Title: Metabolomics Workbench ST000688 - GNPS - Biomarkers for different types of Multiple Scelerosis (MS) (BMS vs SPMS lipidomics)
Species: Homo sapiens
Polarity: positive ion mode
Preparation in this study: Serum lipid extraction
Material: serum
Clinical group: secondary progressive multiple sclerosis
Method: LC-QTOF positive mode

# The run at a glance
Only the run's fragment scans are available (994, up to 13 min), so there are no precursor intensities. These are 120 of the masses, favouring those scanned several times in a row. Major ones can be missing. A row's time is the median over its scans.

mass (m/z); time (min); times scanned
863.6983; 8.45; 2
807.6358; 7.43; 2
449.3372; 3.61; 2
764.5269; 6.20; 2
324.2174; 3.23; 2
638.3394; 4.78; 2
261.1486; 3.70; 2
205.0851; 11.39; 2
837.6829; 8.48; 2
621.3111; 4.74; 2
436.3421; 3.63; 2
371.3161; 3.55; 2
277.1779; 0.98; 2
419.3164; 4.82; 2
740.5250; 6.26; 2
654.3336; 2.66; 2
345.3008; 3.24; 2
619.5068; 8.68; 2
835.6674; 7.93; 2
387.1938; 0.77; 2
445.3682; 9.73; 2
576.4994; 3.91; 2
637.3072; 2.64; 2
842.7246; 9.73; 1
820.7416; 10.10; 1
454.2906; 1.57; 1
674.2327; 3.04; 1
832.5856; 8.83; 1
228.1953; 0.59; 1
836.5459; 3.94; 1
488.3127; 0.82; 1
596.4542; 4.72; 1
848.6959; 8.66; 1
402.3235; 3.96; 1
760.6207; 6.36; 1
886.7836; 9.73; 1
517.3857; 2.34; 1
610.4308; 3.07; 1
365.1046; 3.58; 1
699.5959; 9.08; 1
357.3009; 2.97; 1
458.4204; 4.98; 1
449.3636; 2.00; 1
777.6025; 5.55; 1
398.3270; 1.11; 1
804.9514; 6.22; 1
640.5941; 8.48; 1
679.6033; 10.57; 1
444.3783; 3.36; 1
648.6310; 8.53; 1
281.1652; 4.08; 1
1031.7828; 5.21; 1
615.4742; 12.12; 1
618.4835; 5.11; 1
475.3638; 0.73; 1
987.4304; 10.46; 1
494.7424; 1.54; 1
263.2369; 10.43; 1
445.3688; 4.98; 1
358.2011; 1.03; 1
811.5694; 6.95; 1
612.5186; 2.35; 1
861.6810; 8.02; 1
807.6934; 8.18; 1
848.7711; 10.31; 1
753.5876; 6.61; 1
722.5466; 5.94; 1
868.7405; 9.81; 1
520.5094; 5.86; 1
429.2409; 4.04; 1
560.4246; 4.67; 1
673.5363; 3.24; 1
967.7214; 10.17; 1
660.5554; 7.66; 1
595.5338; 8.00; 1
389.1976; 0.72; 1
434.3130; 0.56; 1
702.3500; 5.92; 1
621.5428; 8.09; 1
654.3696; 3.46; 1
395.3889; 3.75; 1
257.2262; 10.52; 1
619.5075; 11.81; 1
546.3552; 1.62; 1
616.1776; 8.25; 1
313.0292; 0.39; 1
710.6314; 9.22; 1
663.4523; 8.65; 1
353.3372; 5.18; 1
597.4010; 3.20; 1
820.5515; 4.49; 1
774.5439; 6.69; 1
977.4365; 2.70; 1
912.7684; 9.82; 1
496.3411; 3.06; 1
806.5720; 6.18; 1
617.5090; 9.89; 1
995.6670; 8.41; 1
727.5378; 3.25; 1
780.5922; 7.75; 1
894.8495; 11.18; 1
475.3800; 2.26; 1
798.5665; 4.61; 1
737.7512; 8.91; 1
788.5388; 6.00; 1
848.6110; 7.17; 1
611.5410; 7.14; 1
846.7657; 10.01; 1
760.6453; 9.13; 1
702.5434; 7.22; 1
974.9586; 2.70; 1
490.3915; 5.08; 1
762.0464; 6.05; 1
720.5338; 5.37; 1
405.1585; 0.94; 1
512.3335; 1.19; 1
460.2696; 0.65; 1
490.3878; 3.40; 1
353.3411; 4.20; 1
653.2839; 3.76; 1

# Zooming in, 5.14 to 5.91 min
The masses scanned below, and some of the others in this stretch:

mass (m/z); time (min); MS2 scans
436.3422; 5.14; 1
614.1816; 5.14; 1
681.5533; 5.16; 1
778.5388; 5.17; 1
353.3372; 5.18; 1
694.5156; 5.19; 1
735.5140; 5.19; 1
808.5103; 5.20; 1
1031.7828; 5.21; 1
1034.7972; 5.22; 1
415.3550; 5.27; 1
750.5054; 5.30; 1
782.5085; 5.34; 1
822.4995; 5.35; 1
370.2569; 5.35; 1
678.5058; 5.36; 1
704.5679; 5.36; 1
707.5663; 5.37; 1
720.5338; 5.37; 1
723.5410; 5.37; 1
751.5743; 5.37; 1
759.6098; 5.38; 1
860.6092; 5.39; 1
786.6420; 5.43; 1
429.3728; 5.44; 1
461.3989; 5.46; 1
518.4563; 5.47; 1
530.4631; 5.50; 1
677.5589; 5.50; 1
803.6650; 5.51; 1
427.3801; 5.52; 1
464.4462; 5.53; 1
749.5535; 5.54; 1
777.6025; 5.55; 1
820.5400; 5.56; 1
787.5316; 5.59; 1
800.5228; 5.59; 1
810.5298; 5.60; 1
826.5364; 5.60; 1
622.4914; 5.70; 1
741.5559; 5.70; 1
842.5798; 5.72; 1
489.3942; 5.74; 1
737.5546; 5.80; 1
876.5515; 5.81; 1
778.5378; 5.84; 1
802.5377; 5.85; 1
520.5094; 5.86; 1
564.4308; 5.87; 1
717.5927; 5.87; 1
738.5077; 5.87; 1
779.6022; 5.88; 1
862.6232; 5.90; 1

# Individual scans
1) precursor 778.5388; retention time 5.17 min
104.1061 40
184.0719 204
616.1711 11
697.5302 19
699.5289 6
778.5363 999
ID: phosphatidylcholine; PC 36:6; C44H76NO8P; [M+H]+.
Peaks:
104.1061 C5H14NO+
184.0719 C5H15NO4P+
778.5363 precursor

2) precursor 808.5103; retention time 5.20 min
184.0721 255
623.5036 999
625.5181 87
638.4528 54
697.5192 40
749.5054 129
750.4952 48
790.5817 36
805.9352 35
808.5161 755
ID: [M+H]+ of PS 38:6, C44H74NO10P (rule-based lipid annotation).
Peaks:
625.5181 C41H69O4+ (loss of C3H6NO6P)
808.5161 precursor

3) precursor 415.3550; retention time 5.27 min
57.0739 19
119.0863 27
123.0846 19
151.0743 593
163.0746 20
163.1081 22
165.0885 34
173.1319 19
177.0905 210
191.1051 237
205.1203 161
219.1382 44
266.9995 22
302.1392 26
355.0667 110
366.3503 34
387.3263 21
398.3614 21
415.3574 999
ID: Composition C28H47O2+; not identified further. Confidence 0.99.
Peaks:
119.0863 C9H11+
151.0743 C9H11O2+
177.0905 C11H13O2+
191.1051 C12H15O2+
219.1382 C14H19O2+ (loss of C14H28)
415.3574 precursor
Chance of each structure for C28H46O2 [M+H]+:
CC(C)=CCCC(C)CCCC(C)CCCC1(C)CCc2cc(O)c(C)c(C)c2O1 (12%)
CC(C)=CCCC(C)CCCC(C)CCCC1(C)CCc2c(C)c(O)cc(C)c2O1 (7%)
other (81%)

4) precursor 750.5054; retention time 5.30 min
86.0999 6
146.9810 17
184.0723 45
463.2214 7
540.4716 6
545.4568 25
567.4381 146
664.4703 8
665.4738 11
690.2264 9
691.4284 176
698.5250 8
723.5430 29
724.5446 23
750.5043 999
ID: C40H74NNaO8P+; most likely C40H74NO8P as [M+Na]+. No structure assigned. Confidence 0.96. Likely class: Glycerophospholipids.
Peaks:
146.9810 C2H5NaO4P+
545.4568 C35H61O4+
691.4284 C37H65NaO8P+ (loss of C3H9N)
750.5043 precursor

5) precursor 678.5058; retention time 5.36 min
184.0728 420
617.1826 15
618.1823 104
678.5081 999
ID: Lipid: PC 28:0 (C36H72NO8P, [M+H]+).
Peaks:
184.0728 C5H15NO4P+
678.5081 precursor

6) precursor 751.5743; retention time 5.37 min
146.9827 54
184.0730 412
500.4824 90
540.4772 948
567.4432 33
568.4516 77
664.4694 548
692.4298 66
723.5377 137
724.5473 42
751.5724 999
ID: Best ion formula, uncertain: C43H80N2O6P+. Confidence 0.74.
Peaks:
146.9827 C4H4O4P+
184.0730 C5H15NO4P+
500.4824 C34H62NO+
540.4772 C36H62NO2+
664.4694 C38H67NO6P+ (loss of C5H13N)
723.5377 C41H76N2O6P+ (loss of C2H4)
751.5724 precursor

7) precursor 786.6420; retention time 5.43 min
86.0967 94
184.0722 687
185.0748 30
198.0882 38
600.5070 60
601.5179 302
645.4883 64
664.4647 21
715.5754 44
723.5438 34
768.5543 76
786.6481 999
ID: Best ion formula, uncertain: C45H89NO7P+. Confidence 0.88. Likely class: Glycerophospholipids.
Peaks:
86.0967 C5H12N+
184.0722 C5H15NO4P+
198.0882 C6H17NO4P+
600.5070 C35H71NO4P+ (loss of C10H18O3)
715.5754 C45H80O4P+

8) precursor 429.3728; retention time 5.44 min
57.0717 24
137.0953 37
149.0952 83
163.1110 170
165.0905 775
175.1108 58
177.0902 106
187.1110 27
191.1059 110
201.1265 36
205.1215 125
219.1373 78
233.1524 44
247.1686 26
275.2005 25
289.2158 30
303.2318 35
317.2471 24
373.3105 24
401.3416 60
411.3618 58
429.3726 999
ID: Composition C29H49O2+; not identified further. Confidence 0.99. Likely class: Prenol lipids.
Peaks:
137.0953 C9H13O+
149.0952 C10H13O+
163.1110 C11H15O+
165.0905 C10H13O2+
175.1108 C12H15O+
177.0902 C11H13O2+
191.1059 C12H15O2+
201.1265 C14H17O+
205.1215 C13H17O2+
219.1373 C14H19O2+
233.1524 C15H21O2+ (loss of C14H28)
303.2318 C20H31O2+ (loss of C9H18)
401.3416 C27H45O2+ (loss of C2H4)
411.3618 C29H47O+ (loss of H2O)
429.3726 precursor

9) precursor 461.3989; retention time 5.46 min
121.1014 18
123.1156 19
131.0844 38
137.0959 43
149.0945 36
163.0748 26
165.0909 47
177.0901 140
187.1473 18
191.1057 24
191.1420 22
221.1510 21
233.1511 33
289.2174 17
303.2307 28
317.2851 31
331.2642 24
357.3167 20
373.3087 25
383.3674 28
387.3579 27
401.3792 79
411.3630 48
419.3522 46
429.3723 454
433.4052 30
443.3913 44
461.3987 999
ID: C30H53O3+; most likely C30H52O3 as [M+H]+. No structure assigned. Confidence 0.92.
Peaks:
121.1014 C9H13+
123.1156 C9H15+
131.0844 C10H11+
137.0959 C9H13O+
163.0748 C10H11O2+
165.0909 C10H13O2+
177.0901 C11H13O2+
191.1057 C12H15O2+
191.1420 C13H19O+
303.2307 C20H31O2+ (loss of C10H22O)
317.2851 C22H37O+ (loss of C8H16O2)
331.2642 C22H35O2+ (loss of C8H18O)
357.3167 C25H41O+ (loss of C5H12O2)
373.3087 C25H41O2+ (loss of C5H12O)
383.3674 C28H47+ (loss of C2H6O3)
401.3792 C28H49O+ (loss of C2H4O2)
411.3630 C29H47O+
419.3522 C27H47O3+ (loss of C3H6)
429.3723 C29H49O2+ (loss of CH4O)
433.4052 C29H53O2+ (loss of CO)
461.3987 precursor
Chance of each structure for C30H52O3 [M+H]+:
COC12OC(C)(CCCC(C)CCCC(C)CCCC(C)C)CCC1=C(C)C(=O)C(C)=C2C (23%)
COCc1c(C)c(C)c(O)c2c1OC(C)(CCCC(C)CCCC(C)CCCC(C)C)CC2 (11%)
COCc1c(C)c2c(c(C)c1O)CCC(C)(CCCC(C)CCCC(C)CCCC(C)C)O2 (6%)
COC1Cc2c(C)c(O)c(C)c(C)c2OC1(C)CCCC(C)CCCC(C)CCCC(C)C (6%)
COC(C)(CCCC(C)CCCC(C)CCCC(C)C)CCC1=C(C)C(=O)C(C)=C(C)C1=O (6%)
other (48%)

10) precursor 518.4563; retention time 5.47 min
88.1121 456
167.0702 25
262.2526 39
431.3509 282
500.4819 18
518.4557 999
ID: Tentative formulas, best first: C33H60NO3+, score 0.77. The first would be C33H59NO3 as [M+H]+. Under C33H60NO3+: fragment formulas: 431.3509 C28H47O3+, 262.2526 C18H32N+, 167.0702 C9H11O3+, 88.1121 C5H14N+.

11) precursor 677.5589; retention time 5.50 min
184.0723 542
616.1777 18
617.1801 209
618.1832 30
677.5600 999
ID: Level 3: SM 32:0;O2 | C37H77N2O6P | [M+H]+.
Peaks:
184.0723 C5H15NO4P+
677.5600 precursor

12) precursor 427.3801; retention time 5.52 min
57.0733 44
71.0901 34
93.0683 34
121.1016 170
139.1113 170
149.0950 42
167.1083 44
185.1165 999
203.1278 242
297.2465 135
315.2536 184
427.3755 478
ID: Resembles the [M+H]+ spectrum of Di(2-ethylhexyl) adipate (CCCCC(CC)COC(=O)CCCCC(=O)OCC(CC)CCCC, m/z 371.3156); the precursor differs by +C4H8. Ion C26H51O4+, neutral C26H50O4. The scaffold is a hypothesis.
Peaks:
185.1165 C10H17O3+
203.1278 C10H19O4+
315.2536 C18H35O4+ (loss of C8H16)
427.3755 precursor

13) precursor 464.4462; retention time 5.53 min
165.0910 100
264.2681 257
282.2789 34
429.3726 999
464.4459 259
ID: Composition C30H58NO2+; not identified further. This scan alone may not settle the call. Some main peaks are unassigned, so the spectrum may be mixed.

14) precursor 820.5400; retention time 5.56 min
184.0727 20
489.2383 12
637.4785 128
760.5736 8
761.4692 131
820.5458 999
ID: C44H80NNaO9P+; most likely C44H80NO9P as [M+Na]+. No structure assigned. Confidence 0.91. Likely class: Glycerophospholipids.
Peaks:
489.2383 C25H39NaO6P+
761.4692 C41H71NaO9P+ (loss of C3H9N)
820.5458 precursor

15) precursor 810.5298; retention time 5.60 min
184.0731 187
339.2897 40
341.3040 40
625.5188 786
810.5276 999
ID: Level 3: PS 38:5 | C44H76NO10P | [M+H]+.
Peaks:
339.2897 C21H39O3+
341.3040 C21H41O3+
810.5276 precursor

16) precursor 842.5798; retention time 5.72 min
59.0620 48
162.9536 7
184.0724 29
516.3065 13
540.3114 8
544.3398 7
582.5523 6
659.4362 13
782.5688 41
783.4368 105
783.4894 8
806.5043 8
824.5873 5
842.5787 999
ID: Best ion formula, uncertain: C50H76N5O6+. Another ion of the same compound would help confirm this.

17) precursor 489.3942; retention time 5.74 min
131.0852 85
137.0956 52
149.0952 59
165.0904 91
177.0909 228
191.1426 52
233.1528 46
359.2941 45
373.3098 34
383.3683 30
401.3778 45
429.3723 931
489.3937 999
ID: Composition C31H53O4+; not identified further. Confidence 0.98.
Peaks:
131.0852 C10H11+
137.0956 C9H13O+
149.0952 C10H13O+
165.0904 C10H13O2+
177.0909 C11H13O2+
191.1426 C13H19O+
233.1528 C15H21O2+
359.2941 C24H39O2+ (loss of C7H14O2)
401.3778 C28H49O+ (loss of C3H4O3)
429.3723 C29H49O2+ (loss of C2H4O2)
489.3937 precursor

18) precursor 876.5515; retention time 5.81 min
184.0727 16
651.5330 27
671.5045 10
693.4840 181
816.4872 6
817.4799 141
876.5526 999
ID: C50H80NNaO8P+; most likely C50H80NO8P as [M+Na]+. No structure assigned. Confidence 0.90. Likely class: Glycerophospholipids.
Peaks:
817.4799 C47H71NaO8P+ (loss of C3H9N)
876.5526 precursor

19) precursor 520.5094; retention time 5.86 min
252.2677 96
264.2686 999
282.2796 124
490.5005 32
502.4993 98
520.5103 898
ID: Composition C34H66NO2+; not identified further. Confidence 1.00. Likely class: Sphingolipids.
Peaks:
252.2677 C17H34N+
264.2686 C18H34N+
282.2796 C18H36NO+
502.4993 C34H64NO+ (loss of H2O)
520.5103 precursor

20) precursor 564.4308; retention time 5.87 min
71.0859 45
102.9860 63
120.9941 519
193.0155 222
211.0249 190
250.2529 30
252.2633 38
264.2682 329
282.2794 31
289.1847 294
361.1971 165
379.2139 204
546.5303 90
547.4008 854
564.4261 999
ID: Composition C30H62NO6S+; not identified further. Confidence 0.93.
Peaks:
71.0859 C5H11+
120.9941 C3H5O3S+
193.0155 C6H9O5S+
264.2682 C18H34N+
289.1847 C18H27NS+•
379.2139 C18H35O6S+ (loss of C12H27N)
547.4008 C30H59O6S+ (loss of NH3)
564.4261 precursor

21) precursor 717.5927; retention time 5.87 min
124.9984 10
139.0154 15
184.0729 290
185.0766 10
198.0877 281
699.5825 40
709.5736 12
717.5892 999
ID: [M+H]+ of SM 35:1;O2, C40H81N2O6P (rule-based lipid annotation).
Peaks:
139.0154 C3H8O4P+
184.0729 C5H15NO4P+
198.0877 C6H17NO4P+
699.5825 C40H80N2O5P+ (loss of H2O)
717.5892 precursor

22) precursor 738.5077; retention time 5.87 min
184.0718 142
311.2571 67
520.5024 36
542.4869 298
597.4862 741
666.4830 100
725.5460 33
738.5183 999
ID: Composition C41H73NO8P+; not identified further. Confidence 0.99. Likely class: Glycerophospholipids.
Peaks:
184.0718 C5H15NO4P+
311.2571 C19H35O3+
597.4862 C39H65O4+ (loss of C2H8NO4P)
666.4830 C38H69NO6P+ (loss of C3H4O2)

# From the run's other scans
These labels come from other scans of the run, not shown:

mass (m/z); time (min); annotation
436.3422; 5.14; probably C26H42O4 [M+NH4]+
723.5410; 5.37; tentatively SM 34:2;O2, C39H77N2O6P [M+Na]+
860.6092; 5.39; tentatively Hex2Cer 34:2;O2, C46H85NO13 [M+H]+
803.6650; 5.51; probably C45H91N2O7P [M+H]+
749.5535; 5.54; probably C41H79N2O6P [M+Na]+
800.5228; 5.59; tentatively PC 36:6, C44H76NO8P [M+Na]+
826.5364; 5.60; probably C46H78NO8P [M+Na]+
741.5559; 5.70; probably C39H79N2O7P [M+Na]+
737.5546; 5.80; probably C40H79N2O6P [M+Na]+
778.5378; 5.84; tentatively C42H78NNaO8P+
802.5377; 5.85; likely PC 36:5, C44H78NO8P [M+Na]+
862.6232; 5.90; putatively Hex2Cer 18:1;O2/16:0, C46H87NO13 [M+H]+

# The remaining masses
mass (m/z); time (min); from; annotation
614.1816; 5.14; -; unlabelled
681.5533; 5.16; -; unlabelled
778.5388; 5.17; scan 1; PC 36:6, C44H76NO8P [M+H]+
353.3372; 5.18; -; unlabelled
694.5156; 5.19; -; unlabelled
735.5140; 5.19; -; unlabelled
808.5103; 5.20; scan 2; PS 38:6, C44H74NO10P [M+H]+
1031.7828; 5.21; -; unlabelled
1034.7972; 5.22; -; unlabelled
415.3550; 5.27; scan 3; C28H47O2+
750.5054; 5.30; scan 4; probably C40H74NO8P [M+Na]+
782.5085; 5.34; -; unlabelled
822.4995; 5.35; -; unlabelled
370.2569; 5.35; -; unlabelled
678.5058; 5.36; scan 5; PC 28:0, C36H72NO8P [M+H]+
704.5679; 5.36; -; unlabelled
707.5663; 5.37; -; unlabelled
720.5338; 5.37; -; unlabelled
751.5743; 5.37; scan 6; tentatively C43H80N2O6P+
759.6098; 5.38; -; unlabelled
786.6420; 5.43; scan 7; tentatively C45H89NO7P+
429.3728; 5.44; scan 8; C29H49O2+
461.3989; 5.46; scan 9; probably C30H52O3 [M+H]+
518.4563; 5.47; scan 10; unlabelled
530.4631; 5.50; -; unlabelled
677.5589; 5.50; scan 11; SM 32:0;O2, C37H77N2O6P [M+H]+
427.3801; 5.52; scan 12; probably C26H50O4 [M+H]+
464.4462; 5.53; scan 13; probably C30H58NO2+ (the spectrum may be mixed)
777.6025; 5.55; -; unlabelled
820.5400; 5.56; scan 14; probably C44H80NO9P [M+Na]+
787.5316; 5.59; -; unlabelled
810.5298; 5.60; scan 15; PS 38:5, C44H76NO10P [M+H]+
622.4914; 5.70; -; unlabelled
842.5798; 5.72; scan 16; tentatively C50H76N5O6+
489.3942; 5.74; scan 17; C31H53O4+
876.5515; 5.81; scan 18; probably C50H80NO8P [M+Na]+
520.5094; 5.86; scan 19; C34H66NO2+
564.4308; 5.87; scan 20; C30H62NO6S+
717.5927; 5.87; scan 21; SM 35:1;O2, C40H81N2O6P [M+H]+
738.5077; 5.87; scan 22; C41H73NO8P+
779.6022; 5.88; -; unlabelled